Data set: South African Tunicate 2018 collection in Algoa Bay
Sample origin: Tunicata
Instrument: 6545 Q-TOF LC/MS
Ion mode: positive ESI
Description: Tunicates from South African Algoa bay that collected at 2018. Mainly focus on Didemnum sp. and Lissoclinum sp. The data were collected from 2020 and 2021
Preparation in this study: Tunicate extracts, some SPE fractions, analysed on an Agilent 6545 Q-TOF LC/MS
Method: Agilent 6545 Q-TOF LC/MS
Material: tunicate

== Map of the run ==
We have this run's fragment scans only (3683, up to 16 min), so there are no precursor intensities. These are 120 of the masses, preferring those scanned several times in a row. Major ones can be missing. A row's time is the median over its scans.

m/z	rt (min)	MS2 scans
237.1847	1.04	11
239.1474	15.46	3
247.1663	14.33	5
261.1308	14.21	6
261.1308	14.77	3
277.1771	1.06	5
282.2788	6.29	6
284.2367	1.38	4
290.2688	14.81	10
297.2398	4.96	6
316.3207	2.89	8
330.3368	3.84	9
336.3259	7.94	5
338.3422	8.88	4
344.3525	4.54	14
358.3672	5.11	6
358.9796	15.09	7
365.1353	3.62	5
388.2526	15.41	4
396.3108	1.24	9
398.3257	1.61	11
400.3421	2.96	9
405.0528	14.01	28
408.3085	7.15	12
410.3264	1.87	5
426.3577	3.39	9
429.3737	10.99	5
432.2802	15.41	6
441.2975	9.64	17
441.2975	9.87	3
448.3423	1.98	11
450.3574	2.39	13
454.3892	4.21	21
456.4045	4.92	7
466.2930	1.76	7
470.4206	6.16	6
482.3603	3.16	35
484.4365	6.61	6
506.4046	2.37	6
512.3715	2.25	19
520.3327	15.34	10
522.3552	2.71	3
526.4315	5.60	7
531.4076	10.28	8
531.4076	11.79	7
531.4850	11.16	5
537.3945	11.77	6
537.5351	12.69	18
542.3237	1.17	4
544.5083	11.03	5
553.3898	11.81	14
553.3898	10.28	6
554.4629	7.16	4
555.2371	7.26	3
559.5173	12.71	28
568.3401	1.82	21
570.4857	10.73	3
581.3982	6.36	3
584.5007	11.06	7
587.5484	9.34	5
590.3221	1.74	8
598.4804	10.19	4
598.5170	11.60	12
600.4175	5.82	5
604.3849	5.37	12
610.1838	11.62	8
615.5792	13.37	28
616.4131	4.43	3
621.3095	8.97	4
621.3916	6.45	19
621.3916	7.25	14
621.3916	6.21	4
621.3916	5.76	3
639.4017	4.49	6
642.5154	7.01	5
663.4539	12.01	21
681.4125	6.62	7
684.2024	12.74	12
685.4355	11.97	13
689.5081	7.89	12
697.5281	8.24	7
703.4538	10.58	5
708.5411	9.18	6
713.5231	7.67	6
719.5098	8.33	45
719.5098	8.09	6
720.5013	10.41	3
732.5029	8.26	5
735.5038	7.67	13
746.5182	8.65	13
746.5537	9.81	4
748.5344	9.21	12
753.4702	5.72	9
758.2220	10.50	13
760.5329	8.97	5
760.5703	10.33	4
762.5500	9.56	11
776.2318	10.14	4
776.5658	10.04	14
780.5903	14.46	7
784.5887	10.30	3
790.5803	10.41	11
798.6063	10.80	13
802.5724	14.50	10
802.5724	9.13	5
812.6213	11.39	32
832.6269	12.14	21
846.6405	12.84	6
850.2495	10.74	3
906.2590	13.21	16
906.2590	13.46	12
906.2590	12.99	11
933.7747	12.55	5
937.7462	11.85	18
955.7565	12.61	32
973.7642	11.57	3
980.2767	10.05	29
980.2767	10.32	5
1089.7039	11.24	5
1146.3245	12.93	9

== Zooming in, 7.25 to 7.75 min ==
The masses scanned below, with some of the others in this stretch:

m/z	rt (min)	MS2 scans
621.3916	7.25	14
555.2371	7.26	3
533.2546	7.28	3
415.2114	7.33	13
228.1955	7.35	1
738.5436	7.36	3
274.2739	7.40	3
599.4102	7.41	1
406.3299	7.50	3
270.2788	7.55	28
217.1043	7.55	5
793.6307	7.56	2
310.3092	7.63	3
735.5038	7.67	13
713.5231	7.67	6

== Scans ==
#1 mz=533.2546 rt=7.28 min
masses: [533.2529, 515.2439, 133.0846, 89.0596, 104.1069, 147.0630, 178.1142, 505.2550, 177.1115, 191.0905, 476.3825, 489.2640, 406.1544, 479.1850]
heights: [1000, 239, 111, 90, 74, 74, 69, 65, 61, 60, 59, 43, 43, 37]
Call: Ion formula probably C33H33N4O3+.
Peak assignments: 104.1069 = C5H14NO+ | 406.1544 = C26H20N3O2+ | 489.2640 = C32H33N4O+ (CO2 lost) | 515.2439 = C33H31N4O2+ (H2O lost) | 533.2529 = C33H33N4O3+ precursor

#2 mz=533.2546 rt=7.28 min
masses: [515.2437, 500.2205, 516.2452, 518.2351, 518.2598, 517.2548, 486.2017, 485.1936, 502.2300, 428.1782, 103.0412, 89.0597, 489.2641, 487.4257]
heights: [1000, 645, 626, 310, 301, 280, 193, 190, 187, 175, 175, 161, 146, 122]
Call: Ion formula probably C33H33N4O3+.

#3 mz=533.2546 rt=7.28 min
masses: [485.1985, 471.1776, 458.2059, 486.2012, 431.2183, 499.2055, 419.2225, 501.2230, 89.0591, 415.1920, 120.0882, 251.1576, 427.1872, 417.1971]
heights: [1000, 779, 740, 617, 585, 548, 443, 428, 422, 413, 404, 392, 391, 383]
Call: Ion formula probably C33H33N4O3+. A better scan would help confirm this.

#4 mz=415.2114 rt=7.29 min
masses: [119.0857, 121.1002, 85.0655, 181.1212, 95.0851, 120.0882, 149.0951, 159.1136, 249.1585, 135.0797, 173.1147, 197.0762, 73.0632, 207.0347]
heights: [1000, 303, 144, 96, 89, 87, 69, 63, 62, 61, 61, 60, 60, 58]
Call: C24H31O6+; most likely C24H30O6 as [M+H]+. No structure assigned.
Peak assignments: 85.0655 = C5H9O+ | 95.0851 = C7H11+ | 119.0857 = C9H11+ | 121.1002 = C9H13+ | 135.0797 = C9H11O+ | 149.0951 = C10H13O+ | 181.1212 = C11H17O2+

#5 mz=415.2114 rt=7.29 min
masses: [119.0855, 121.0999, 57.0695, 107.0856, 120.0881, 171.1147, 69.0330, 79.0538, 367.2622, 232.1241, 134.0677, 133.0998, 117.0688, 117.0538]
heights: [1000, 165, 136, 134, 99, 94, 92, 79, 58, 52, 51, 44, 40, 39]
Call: Ion formula probably C24H31O6+.
Peak assignments: 57.0695 = C4H9+ | 69.0330 = C4H5O+ | 79.0538 = C6H7+ | 107.0856 = C8H11+ | 117.0688 = C9H9+ | 119.0855 = C9H11+

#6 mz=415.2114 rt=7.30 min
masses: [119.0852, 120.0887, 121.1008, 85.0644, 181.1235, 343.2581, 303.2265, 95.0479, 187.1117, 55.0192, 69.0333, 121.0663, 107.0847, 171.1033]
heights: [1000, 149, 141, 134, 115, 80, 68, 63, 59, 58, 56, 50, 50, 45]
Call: Tentatively Austinoneol, C=C1C2(C)CC3=C(C)C4(C=CC(=O)OC4(C)C)CCC3(C)C1(C(=O)OC)C(=O)C2O or a related isomer (C24H30O6, [M+H]+).
Structure candidates for C24H30O6 [M+H]+, most likely first: Austinoneol, C=C1C2(C)CC3=C(C)C4(C=CC(=O)OC4(C)C)CCC3(C)C1(C(=O)OC)C(=O)C2O: 0.43 | Dimethyldibenzylidene sorbitol, Cc1ccc(C2OC3COC(c4ccc(C)c(C)c4)OC3C(C(O)CO)O2)cc1C: 0.05 | CCc1ccc(C2OC3COC(c4ccc(CC)cc4)OC3C(C(O)CO)O2)cc1: 0.03 | none of these: 0.49
Peak assignments: 69.0333 = C4H5O+ | 85.0644 = C5H9O+ | 107.0847 = C8H11+ | 119.0852 = C9H11+ | 121.1008 = C9H13+ | 187.1117 = C13H15O+

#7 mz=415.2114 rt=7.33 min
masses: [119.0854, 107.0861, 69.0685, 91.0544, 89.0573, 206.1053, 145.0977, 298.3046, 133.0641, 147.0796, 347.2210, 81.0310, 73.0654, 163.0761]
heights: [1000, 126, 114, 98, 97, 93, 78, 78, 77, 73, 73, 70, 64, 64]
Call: The ion is C24H31O6+.
Peak assignments: 73.0654 = C4H9O+ | 91.0544 = C7H7+ | 107.0861 = C8H11+ | 119.0854 = C9H11+ | 133.0641 = C9H9O+ | 147.0796 = C10H11O+ | 163.0761 = C10H11O2+

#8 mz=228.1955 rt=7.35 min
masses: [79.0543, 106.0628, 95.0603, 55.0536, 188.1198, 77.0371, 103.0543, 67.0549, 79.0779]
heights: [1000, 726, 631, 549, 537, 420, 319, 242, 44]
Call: Ion formula probably C13H26NO2+.

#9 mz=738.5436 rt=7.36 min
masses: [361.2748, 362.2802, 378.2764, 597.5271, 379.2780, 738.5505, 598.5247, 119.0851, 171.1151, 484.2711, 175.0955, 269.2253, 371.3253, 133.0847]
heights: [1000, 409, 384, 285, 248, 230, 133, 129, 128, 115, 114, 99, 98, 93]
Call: The ion is C42H77NO7P+.
Peak assignments: 119.0851 = C9H11+ | 175.0955 = C8H15O4+ | 269.2253 = C20H29+ | 361.2748 = C23H37O3+ | 378.2764 = C19H41NO4P+ | 597.5271 = C40H69O3+ | 738.5505 = C42H77NO7P+ precursor

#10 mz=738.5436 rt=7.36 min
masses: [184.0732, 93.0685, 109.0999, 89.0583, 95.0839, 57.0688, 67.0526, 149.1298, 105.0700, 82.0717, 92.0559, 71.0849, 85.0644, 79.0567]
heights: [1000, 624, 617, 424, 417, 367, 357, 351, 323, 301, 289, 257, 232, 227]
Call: [M+H]+ of PC O-34:5, C42H76NO7P (rule-based lipid annotation). Only the total of carbons and double bonds is known.
Peak assignments: 71.0849 = C5H11+ | 85.0644 = C5H9O+ | 105.0700 = C8H9+ | 184.0732 = C5H15NO4P+

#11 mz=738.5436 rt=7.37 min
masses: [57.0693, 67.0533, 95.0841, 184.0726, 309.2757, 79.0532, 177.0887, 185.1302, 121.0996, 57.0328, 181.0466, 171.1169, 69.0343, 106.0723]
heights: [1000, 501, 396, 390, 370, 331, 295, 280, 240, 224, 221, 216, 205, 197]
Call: C42H77NO7P+; most likely C42H76NO7P as [M+H]+. No structure assigned. A better scan would help confirm this.
Peak assignments: 57.0328 = C3H5O+ | 57.0693 = C4H9+ | 67.0533 = C5H7+ | 69.0343 = C4H5O+ | 79.0532 = C6H7+ | 171.1169 = C13H15+ | 184.0726 = C5H15NO4P+

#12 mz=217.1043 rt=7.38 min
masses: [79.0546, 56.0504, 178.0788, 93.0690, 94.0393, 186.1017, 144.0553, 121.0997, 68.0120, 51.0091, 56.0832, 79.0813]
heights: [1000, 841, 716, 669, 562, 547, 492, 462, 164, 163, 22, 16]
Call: Low-mass fragments fit 94.0393 C4H4N3+, 93.0690 C7H9+, 79.0546 C6H7+. Formula: undetermined. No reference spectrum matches.

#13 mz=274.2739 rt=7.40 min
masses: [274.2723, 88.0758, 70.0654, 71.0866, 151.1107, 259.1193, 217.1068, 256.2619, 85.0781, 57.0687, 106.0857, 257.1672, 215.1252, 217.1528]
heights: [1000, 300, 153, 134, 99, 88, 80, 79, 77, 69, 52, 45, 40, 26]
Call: The ion is C16H36NO2+.

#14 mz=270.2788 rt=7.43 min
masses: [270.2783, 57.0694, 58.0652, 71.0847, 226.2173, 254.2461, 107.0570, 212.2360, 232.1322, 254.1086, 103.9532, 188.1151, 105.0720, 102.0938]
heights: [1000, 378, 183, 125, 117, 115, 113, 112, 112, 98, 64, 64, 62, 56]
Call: C17H36NO+; most likely C17H35NO as [M+H]+. No structure assigned.
Structure candidates for C17H35NO [M+H]+, most likely first: 4-tridecylmorpholine, CCCCCCCCCCCCCN1CCOCC1: 0.15 | none of these: 0.85
Peak assignments: 57.0694 = C4H9+ | 58.0652 = C3H8N+ | 71.0847 = C5H11+ | 212.2360 = C14H30N+ (C3H6O lost) | 226.2173 = C14H28NO+ (C3H8 lost) | 270.2783 = C17H36NO+ precursor

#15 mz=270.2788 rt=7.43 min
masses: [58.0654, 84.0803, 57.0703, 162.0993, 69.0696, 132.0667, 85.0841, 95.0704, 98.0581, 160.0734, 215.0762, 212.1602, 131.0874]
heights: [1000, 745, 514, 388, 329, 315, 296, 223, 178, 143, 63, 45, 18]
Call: The ion is C17H36NO+.
Peak assignments: 57.0703 = C4H9+ | 58.0654 = C3H8N+ | 69.0696 = C5H9+ | 84.0803 = C5H10N+

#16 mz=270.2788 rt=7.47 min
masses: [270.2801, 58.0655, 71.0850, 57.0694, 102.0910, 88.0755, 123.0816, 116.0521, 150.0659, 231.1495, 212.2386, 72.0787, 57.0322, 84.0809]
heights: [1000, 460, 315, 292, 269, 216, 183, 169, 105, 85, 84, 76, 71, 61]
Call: C17H36NO+; most likely C17H35NO as [M+H]+. No structure assigned.
Structure candidates for C17H35NO [M+H]+, most likely first: 4-tridecylmorpholine, CCCCCCCCCCCCCN1CCOCC1: 0.38 | 4-(10-methyldodecyl)morpholine, CCC(C)CCCCCCCCCN1CCOCC1: 0.04 | 4-(11-methyldodecyl)morpholine, CC(C)CCCCCCCCCCN1CCOCC1: 0.04 | none of these: 0.54
Peak assignments: 57.0694 = C4H9+ | 58.0655 = C3H8N+ | 71.0850 = C5H11+ | 84.0809 = C5H10N+ | 88.0755 = C4H10NO+ | 102.0910 = C5H12NO+ | 270.2801 = C17H36NO+ precursor

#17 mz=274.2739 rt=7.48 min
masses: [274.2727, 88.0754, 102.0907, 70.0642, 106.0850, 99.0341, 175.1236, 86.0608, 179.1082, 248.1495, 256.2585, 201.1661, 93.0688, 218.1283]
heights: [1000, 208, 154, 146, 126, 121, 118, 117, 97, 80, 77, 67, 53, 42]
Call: Tentatively Lauryldiethanolamine, CCCCCCCCCCCCN(CCO)CCO or a related isomer (C16H35NO2, [M+H]+).

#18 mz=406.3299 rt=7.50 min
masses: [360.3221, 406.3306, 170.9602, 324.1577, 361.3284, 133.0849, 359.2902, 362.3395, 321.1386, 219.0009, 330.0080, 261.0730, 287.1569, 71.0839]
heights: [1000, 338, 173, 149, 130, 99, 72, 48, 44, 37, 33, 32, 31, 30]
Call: Ion formula probably C23H45NNaO3+. Another ion of the same compound would help confirm this.
Peak assignments: 359.2902 = C22H40NaO2+ (CH5NO lost) | 360.3221 = C22H43NNaO+ (CH2O2 lost) | 362.3395 = C22H45NNaO+ (CO2 lost) | 406.3306 = C23H45NNaO3+ precursor

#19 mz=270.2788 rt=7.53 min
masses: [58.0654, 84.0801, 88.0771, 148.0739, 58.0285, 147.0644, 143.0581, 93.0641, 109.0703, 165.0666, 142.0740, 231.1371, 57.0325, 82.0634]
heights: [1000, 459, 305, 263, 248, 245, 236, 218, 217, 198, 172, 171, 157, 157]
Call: C17H36NO+; most likely C17H35NO as [M+H]+. No structure assigned.

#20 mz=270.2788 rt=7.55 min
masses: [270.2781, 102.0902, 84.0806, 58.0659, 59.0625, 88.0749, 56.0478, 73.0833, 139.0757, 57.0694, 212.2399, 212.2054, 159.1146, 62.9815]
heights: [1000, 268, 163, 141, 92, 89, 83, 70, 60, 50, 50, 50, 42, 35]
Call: Ion formula probably C17H36NO+.

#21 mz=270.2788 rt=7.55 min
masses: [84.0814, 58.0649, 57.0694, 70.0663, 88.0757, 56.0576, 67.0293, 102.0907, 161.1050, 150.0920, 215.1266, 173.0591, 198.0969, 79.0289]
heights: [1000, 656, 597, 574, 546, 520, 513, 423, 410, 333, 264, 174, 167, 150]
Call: Ion formula probably C17H36NO+.

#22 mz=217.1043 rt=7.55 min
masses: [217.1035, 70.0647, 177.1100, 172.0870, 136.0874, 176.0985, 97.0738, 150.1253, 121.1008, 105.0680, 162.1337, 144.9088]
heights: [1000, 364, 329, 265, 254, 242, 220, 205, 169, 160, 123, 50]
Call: Low-mass fragments fit 70.0647 C4H8N+. Formula: undetermined. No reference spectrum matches.

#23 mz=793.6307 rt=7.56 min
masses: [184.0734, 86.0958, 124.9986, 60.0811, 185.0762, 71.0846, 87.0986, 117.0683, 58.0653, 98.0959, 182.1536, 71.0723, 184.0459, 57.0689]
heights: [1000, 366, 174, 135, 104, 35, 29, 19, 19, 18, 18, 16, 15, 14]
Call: Low-mass fragments fit 86.0958 C5H12N+, 60.0811 C3H10N+. Formula: undetermined. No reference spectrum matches.

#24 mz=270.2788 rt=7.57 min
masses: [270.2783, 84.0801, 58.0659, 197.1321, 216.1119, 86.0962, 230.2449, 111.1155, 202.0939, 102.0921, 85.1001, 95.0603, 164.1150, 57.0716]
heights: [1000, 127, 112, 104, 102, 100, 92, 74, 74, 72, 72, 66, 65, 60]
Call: Ion formula probably C17H36NO+.

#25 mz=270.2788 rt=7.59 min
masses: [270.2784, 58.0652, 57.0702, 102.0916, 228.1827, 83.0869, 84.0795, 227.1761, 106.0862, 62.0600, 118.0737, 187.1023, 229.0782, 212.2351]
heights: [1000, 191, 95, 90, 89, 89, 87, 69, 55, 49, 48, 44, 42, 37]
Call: The ion is C17H36NO+.

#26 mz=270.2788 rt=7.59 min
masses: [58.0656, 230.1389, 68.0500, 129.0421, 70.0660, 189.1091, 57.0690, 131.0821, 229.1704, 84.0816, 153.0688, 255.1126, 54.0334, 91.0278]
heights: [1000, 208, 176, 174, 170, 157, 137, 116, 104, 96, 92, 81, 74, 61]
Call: Ion formula probably C17H36NO+.
Peak assignments: 54.0334 = C3H4N+ | 57.0690 = C4H9+ | 58.0656 = C3H8N+ | 68.0500 = C4H6N+ | 70.0660 = C4H8N+ | 84.0816 = C5H10N+

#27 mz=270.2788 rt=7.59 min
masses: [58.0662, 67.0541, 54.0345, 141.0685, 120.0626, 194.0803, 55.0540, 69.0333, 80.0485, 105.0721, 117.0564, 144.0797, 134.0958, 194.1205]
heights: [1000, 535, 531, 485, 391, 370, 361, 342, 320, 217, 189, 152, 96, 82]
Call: The ion is C17H36NO+. A better scan would help confirm this.

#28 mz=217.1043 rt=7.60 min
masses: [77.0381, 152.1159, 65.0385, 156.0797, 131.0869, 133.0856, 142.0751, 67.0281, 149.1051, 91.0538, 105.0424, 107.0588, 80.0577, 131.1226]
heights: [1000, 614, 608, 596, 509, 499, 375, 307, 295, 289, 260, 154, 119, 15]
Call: Low-mass fragments fit 91.0538 C7H7+, 77.0381 C6H5+, 65.0385 C5H5+. Formula: undetermined. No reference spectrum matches.

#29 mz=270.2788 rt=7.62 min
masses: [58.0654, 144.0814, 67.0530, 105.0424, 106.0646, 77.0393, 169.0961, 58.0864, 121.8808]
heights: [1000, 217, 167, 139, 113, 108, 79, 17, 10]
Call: Ion formula probably C17H36NO+.
Peak assignments: 58.0654 = C3H8N+

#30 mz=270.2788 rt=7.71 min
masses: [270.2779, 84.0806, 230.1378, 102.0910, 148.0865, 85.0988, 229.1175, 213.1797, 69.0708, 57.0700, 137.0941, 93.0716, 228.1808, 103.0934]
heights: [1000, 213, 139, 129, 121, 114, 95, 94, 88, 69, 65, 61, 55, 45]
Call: Ion formula probably C17H36NO+.

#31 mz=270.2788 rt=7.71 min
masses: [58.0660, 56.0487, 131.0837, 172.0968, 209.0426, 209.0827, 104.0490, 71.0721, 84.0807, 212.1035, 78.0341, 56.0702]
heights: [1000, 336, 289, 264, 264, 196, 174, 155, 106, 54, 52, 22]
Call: C17H36NO+; most likely C17H35NO as [M+H]+. No structure assigned. A better scan would help confirm this.
Structure candidates for C17H35NO [M+H]+, most likely first: 4-tridecylmorpholine, CCCCCCCCCCCCCN1CCOCC1: 0.26 | none of these: 0.74
Peak assignments: 56.0487 = C3H6N+ | 58.0660 = C3H8N+ | 84.0807 = C5H10N+

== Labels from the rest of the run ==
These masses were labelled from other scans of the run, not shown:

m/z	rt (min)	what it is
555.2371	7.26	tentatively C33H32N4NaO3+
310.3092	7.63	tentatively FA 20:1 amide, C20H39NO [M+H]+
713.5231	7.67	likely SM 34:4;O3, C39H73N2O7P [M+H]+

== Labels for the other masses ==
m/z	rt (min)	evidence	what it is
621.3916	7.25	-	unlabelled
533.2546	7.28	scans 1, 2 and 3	tentatively C33H33N4O3+
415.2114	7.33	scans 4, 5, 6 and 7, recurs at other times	tentatively Austinoneol or an isomer, C24H30O6 [M+H]+ (perhaps background, or a peak's tail)
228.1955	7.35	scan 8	tentatively C13H26NO2+
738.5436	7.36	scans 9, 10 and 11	PC O-34:5, C42H76NO7P [M+H]+
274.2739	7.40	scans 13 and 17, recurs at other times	tentatively Lauryldiethanolamine or an isomer, C16H35NO2 [M+H]+, usually a lab contaminant (perhaps background, or a peak's tail)
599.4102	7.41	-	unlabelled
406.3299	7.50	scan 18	tentatively C23H45NNaO3+
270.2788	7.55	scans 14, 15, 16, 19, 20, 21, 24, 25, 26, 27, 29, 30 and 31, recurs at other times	probably C17H35NO [M+H]+ (perhaps background, or a peak's tail)
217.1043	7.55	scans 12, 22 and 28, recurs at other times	unlabelled (perhaps background, or a peak's tail)
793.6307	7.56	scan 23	unlabelled
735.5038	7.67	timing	probably [M+Na]+ of the molecule that gives 713.5231 (likely SM 34:4;O3)

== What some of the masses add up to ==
- At 7.67 min, 2 masses probably come from one molecule, likely SM 34:4;O3 (C39H73N2O7P): 713.5231 [M+H]+ and 735.5038 [M+Na]+.